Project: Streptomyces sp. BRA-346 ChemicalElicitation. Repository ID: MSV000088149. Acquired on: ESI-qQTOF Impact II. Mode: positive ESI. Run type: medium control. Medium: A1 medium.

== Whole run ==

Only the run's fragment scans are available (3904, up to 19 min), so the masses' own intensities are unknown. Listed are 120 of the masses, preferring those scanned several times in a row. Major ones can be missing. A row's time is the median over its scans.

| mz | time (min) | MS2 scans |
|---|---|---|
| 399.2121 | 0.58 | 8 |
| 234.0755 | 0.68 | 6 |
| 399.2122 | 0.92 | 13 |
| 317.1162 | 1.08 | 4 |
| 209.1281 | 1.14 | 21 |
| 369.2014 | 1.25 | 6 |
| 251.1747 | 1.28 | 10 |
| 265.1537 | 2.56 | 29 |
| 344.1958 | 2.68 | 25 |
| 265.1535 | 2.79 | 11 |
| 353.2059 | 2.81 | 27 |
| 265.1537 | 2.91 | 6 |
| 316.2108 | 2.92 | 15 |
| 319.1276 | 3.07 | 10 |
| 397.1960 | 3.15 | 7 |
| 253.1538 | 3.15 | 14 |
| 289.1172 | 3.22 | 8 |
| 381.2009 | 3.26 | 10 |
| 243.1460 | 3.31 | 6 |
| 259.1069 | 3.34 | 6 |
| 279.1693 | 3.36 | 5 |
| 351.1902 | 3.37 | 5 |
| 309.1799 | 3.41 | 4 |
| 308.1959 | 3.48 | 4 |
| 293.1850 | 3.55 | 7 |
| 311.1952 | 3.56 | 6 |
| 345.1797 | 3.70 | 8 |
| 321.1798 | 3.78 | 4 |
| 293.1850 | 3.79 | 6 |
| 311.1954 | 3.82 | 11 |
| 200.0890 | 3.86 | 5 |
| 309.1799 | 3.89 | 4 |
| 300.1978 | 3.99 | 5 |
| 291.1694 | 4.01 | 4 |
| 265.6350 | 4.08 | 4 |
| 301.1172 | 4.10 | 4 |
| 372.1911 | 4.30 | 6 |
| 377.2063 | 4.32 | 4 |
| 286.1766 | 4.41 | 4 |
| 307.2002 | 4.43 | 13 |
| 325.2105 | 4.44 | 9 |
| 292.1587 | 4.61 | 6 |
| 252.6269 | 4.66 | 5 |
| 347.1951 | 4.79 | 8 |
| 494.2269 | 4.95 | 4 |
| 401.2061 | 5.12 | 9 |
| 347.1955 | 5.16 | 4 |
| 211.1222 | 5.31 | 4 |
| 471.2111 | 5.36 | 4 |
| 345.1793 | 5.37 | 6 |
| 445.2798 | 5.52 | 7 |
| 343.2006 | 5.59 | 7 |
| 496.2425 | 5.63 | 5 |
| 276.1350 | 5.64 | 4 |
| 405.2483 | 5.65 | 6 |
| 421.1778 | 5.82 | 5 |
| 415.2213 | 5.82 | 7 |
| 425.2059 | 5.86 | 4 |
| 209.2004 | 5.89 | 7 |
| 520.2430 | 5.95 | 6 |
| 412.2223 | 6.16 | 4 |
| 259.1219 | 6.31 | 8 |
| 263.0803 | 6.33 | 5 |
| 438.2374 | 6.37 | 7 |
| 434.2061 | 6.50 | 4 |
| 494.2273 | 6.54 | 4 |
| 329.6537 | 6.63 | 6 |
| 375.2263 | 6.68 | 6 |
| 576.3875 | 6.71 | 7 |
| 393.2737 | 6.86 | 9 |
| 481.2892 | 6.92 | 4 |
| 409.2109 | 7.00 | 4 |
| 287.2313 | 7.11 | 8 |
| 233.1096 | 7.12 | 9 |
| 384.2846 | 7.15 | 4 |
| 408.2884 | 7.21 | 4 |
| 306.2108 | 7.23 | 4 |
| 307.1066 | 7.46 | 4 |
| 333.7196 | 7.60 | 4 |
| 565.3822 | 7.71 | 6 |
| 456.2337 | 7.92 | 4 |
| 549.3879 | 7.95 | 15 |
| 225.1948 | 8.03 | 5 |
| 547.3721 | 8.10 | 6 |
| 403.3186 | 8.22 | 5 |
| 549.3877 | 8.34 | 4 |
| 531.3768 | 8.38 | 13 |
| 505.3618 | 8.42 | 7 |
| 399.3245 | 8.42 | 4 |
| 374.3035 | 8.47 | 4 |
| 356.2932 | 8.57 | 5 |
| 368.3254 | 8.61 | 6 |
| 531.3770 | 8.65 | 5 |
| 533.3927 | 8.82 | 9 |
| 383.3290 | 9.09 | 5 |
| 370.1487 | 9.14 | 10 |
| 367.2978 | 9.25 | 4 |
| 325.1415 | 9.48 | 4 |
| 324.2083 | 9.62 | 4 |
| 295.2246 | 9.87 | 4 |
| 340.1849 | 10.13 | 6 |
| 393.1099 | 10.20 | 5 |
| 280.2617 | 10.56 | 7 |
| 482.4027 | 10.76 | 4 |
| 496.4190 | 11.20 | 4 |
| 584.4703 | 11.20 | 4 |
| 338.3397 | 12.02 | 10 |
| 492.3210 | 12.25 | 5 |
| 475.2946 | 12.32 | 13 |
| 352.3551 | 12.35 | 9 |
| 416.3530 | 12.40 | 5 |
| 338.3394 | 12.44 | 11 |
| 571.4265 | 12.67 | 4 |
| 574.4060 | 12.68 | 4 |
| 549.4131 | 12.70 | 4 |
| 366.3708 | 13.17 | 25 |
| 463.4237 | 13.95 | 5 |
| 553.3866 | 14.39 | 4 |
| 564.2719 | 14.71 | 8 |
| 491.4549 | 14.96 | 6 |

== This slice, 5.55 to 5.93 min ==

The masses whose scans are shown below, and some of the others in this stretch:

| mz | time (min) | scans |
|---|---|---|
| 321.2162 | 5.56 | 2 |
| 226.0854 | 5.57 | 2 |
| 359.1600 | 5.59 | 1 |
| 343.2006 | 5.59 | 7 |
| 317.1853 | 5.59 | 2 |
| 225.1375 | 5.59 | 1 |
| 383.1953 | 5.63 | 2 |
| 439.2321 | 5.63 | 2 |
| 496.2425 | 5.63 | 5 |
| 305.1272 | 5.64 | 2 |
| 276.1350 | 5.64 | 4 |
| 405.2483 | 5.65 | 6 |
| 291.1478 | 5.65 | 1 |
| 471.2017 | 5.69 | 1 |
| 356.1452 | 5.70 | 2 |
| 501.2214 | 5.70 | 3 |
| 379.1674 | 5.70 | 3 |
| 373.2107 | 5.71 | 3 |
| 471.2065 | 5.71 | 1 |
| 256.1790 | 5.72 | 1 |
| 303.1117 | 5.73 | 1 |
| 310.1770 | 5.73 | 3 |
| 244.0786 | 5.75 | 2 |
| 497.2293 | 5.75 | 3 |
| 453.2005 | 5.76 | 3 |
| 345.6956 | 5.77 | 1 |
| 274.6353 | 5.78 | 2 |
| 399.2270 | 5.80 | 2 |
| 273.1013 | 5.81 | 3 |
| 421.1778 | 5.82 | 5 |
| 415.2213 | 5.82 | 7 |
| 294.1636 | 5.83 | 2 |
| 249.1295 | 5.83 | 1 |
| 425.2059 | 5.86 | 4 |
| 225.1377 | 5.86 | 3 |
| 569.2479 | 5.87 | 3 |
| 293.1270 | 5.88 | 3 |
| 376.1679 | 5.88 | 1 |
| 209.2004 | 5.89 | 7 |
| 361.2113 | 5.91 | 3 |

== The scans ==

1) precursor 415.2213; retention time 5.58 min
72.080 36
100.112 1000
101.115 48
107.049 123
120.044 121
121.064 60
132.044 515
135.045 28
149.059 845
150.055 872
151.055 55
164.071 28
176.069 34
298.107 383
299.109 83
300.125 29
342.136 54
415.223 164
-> C23H31N2O5+; most likely C23H30N2O5 as [M+H]+. No structure assigned. Likely class: Benzene and substituted derivatives.

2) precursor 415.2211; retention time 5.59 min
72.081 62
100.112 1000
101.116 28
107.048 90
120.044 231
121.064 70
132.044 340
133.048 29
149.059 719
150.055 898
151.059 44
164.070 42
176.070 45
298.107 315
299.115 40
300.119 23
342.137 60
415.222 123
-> C23H31N2O5+; most likely C23H30N2O5 as [M+H]+. No structure assigned.

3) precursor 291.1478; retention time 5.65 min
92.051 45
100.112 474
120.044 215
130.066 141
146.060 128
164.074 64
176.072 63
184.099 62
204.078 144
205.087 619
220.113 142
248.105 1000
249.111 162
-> Best formula C19H18N2O as [M+H]+; not identified further.

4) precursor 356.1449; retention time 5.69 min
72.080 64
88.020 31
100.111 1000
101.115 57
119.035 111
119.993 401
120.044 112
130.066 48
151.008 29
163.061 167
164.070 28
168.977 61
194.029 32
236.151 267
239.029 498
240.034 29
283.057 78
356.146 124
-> Fragments with one fitting formula: 100.111 C6H14N+, 72.080 C4H10N+.

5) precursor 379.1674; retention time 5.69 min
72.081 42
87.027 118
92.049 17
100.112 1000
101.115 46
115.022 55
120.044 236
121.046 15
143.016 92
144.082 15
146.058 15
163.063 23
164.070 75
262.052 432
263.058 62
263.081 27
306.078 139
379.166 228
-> Fragments with one fitting formula: 100.112 C6H14N+. Candidate ion formulas, none certain: C19H27N2O4S+ 0.12.

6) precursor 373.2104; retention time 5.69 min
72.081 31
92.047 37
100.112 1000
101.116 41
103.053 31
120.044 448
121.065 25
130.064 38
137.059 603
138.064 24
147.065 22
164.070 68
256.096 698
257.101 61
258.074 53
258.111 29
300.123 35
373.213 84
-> C21H29N2O4+; most likely C21H28N2O4 as [M+H]+. No structure assigned. Likely class: Benzene and substituted derivatives.
Structure candidates for C21H28N2O4 [M+H]+, most likely first: 0.13 CCN(CC)CCOC(=O)c1ccc(NCc2cccc(OC)c2O)cc1; 0.13 CCN(CC)CCOC(=O)c1ccc(NCc2ccc(O)c(OC)c2)cc1 (in silico); 0.74 other

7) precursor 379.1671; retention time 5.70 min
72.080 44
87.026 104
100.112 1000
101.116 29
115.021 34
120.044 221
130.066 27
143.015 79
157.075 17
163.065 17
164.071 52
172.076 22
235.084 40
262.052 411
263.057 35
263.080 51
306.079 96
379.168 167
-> Fragments with one fitting formula: 100.112 C6H14N+. Candidate ion formulas, none certain: C19H27N2O4S+ 0.23.

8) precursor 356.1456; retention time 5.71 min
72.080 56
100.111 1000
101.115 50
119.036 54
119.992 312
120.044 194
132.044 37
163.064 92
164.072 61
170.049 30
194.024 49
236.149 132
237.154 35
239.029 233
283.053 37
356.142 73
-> Fragments with one fitting formula: 100.111 C6H14N+, 72.080 C4H10N+.

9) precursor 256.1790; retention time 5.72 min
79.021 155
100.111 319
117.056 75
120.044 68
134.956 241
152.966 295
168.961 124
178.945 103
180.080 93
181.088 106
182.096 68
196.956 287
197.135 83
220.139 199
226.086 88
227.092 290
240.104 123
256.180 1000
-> Fragments with one fitting formula: 100.111 C6H14N+.

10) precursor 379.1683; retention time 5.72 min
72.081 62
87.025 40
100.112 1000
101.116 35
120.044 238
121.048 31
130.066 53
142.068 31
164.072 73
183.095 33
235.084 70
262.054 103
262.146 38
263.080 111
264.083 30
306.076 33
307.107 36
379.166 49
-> Fragments with one fitting formula: 100.112 C6H14N+, 72.081 C4H10N+.

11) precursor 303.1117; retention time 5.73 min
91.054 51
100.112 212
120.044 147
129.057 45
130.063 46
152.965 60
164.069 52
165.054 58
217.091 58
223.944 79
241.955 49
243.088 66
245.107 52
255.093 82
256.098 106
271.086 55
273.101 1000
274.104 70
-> Losses from the precursor: CH2O to 273.101. Fragments with one fitting formula: 100.112 C6H14N+, 91.054 C7H7+.

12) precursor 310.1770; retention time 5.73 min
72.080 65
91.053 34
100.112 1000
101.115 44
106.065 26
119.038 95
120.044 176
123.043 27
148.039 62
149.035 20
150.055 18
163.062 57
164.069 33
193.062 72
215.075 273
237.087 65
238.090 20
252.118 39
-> Fragments with one fitting formula: 100.112 C6H14N+, 72.080 C4H10N+. Candidate ion formulas, none certain: C13H29NO5P+ 0.13.

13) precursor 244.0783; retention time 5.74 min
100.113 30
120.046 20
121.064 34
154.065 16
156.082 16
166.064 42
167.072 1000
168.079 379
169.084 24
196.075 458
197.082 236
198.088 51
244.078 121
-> Losses from the precursor: CH4S to 196.075. Assigned ions: 196.075 C13H10NO+, 168.079 C12H10N+, 166.064 C12H8N+. C14H14NOS+; most likely C14H13NOS as [M+H]+. No structure assigned.

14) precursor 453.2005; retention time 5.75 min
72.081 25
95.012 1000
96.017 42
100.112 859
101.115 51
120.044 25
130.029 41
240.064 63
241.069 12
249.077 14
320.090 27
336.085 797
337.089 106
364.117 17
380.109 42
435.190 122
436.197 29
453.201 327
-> C25H29N2O6+; most likely C25H28N2O6 as [M+H]+. No structure assigned. Likely class: Benzene and substituted derivatives.

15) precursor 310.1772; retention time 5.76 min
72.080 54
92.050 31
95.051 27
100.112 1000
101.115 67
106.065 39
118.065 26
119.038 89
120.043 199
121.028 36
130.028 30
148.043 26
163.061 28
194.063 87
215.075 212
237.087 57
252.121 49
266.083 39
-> Fragments with one fitting formula: 100.112 C6H14N+, 72.080 C4H10N+.

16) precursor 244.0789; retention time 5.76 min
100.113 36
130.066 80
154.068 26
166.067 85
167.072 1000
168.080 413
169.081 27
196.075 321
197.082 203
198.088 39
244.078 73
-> Losses from the precursor: CH4S to 196.075. C14H14NOS+; most likely C14H13NOS as [M+H]+. No structure assigned.

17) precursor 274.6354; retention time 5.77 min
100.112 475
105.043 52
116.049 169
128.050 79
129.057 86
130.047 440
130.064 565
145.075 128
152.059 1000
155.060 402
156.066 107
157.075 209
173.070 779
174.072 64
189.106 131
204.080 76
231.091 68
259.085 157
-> No annotation.

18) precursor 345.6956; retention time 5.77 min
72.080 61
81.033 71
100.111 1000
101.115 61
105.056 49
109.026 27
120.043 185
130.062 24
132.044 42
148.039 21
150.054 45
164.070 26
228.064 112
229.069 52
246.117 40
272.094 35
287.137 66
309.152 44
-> Fragments with one fitting formula: 100.111 C6H14N+, 72.080 C4H10N+.

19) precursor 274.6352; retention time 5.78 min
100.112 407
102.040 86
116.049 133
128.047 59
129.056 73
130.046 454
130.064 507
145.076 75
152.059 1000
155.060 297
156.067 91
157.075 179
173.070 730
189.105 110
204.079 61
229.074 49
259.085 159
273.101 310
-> Unassigned.

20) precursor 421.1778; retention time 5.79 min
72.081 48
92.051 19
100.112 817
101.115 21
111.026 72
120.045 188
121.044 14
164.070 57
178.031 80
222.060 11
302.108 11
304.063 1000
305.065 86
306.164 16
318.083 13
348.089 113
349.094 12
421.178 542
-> C21H29N2O5S+; most likely C21H28N2O5S as [M+H]+. No structure assigned.

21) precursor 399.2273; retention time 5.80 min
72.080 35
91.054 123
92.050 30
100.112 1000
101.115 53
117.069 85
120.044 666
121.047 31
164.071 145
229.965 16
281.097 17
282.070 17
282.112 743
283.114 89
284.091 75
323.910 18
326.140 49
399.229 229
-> Tentatively CCc1ccc(OCC(=O)Nc2ccc(C(=O)OCCN(CC)CC)cc2)cc1 or a related isomer (C23H30N2O4, [M+H]+).

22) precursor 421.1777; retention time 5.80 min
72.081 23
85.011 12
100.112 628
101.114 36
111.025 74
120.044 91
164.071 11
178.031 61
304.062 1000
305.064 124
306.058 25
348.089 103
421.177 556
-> C21H29N2O5S+; most likely C21H28N2O5S as [M+H]+. No structure assigned. Likely class: Benzene and substituted derivatives.

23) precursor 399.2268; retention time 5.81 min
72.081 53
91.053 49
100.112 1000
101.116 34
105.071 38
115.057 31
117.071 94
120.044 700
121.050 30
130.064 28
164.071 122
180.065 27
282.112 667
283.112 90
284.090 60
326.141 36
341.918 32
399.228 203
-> Assigned product ions: 284.090 C16H14NO4+, 282.112 C17H16NO3+, 164.071 C9H10NO2+, 100.112 C6H14N+. Tentatively CCc1ccc(OCC(=O)Nc2ccc(C(=O)OCCN(CC)CC)cc2)cc1 or a related isomer (C23H30N2O4, [M+H]+).

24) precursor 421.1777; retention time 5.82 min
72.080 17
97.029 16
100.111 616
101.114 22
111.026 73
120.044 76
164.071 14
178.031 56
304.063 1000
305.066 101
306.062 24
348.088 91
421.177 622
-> Assigned ions: 348.088 C17H18NO5S+, 304.063 C15H14NO4S+, 100.111 C6H14N+. C21H29N2O5S+; most likely C21H28N2O5S as [M+H]+. No structure assigned.

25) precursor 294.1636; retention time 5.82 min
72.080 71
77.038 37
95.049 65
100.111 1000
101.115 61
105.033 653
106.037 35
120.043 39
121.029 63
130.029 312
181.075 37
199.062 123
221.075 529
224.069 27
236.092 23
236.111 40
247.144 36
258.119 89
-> Tentatively Diamthazole, CCN(CC)CCOc1ccc2nc(N(C)C)sc2c1 (C15H23N3OS, [M+H]+).
Structure candidates for C15H23N3OS [M+H]+, most likely first: 0.53 Diamthazole, CCN(CC)CCOc1ccc2nc(N(C)C)sc2c1; 0.47 other

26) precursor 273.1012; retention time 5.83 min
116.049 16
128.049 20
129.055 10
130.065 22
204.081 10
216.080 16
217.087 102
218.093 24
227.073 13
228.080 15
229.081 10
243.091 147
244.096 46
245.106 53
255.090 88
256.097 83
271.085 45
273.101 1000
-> C18H13N2O+; most likely C18H12N2O as [M+H]+. No structure assigned.
Structure candidates for C18H12N2O [M+H]+, most likely first: 0.08 3-(quinolin-6-ylmethylidene)-1H-indol-2-one, O=C1Nc2ccccc2C1=Cc1ccc2ncccc2c1; 0.04 3-(quinolin-4-ylmethylidene)-1H-indol-2-one, O=C1Nc2ccccc2C1=Cc1ccnc2ccccc12; 0.88 other

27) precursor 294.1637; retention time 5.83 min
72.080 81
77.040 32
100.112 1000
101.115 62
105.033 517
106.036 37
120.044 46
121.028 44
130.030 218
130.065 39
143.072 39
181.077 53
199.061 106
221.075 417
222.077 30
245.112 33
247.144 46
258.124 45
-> Fragments: 105.033 C7H5O+, 100.112 C6H14N+, 72.080 C4H10N+. Tentatively Diamthazole, CCN(CC)CCOc1ccc2nc(N(C)C)sc2c1 (C15H23N3OS, [M+H]+).
Structure candidates for C15H23N3OS [M+H]+, most likely first: 0.53 Diamthazole, CCN(CC)CCOc1ccc2nc(N(C)C)sc2c1; 0.47 other

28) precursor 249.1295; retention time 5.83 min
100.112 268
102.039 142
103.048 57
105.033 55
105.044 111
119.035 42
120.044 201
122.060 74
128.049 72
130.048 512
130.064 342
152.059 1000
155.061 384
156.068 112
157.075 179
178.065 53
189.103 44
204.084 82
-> Unknown.

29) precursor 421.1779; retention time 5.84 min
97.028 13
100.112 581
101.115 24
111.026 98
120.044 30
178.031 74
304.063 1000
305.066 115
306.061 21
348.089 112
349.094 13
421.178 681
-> C21H29N2O5S+; most likely C21H28N2O5S as [M+H]+. No structure assigned. Likely class: Benzene and substituted derivatives.

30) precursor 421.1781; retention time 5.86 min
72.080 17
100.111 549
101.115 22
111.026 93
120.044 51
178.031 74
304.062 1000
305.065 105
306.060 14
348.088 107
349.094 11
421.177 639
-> C21H29N2O5S+; most likely C21H28N2O5S as [M+H]+. No structure assigned. Likely class: Benzene and substituted derivatives.

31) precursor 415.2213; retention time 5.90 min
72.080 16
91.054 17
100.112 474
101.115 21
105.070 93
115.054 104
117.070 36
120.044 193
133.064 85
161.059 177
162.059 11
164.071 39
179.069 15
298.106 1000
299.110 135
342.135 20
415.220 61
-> C23H31N2O5+; most likely C23H30N2O5 as [M+H]+. No structure assigned. Likely class: Benzene and substituted derivatives.

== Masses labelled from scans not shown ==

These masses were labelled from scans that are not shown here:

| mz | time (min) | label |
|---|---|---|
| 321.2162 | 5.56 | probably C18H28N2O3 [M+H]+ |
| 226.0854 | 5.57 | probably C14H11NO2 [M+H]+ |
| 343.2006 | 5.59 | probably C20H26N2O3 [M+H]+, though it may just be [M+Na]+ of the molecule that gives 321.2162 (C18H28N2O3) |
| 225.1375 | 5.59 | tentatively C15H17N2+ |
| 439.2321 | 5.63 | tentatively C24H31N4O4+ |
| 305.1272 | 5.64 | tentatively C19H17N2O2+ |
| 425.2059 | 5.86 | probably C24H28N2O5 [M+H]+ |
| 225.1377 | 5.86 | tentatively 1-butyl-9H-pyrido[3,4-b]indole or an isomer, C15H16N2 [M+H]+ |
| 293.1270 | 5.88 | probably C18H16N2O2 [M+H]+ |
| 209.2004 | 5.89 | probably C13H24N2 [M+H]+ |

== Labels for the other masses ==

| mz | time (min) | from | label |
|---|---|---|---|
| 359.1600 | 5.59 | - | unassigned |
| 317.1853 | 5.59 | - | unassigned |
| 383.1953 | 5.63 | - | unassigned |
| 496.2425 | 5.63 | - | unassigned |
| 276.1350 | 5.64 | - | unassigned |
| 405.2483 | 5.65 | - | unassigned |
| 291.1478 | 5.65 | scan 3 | probably C19H18N2O [M+H]+ |
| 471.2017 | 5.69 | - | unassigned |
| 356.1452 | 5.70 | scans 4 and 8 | unassigned |
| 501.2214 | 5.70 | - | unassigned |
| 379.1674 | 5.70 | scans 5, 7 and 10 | unassigned |
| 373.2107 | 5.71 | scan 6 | probably C21H28N2O4 [M+H]+ |
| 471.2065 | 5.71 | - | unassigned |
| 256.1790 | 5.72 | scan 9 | unassigned |
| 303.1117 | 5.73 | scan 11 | unassigned |
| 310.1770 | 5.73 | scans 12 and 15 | unassigned |
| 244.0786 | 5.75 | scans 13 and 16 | probably C14H13NOS [M+H]+ |
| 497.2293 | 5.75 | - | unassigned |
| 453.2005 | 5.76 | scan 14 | probably C25H28N2O6 [M+H]+ |
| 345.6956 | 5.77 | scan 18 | unassigned |
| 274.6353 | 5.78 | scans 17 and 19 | unassigned |
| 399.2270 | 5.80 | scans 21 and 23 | tentatively CCc1ccc(OCC(=O)Nc2ccc(C(=O)OCCN(CC)CC)cc2)cc1 or an isomer, C23H30N2O4 [M+H]+ |
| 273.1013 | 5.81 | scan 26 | probably C18H12N2O [M+H]+ |
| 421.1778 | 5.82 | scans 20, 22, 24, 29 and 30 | probably C21H28N2O5S [M+H]+ |
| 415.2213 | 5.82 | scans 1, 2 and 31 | probably C23H30N2O5 [M+H]+ |
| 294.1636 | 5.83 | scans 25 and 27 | tentatively Diamthazole, C15H23N3OS [M+H]+ |
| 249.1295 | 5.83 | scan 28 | unassigned |
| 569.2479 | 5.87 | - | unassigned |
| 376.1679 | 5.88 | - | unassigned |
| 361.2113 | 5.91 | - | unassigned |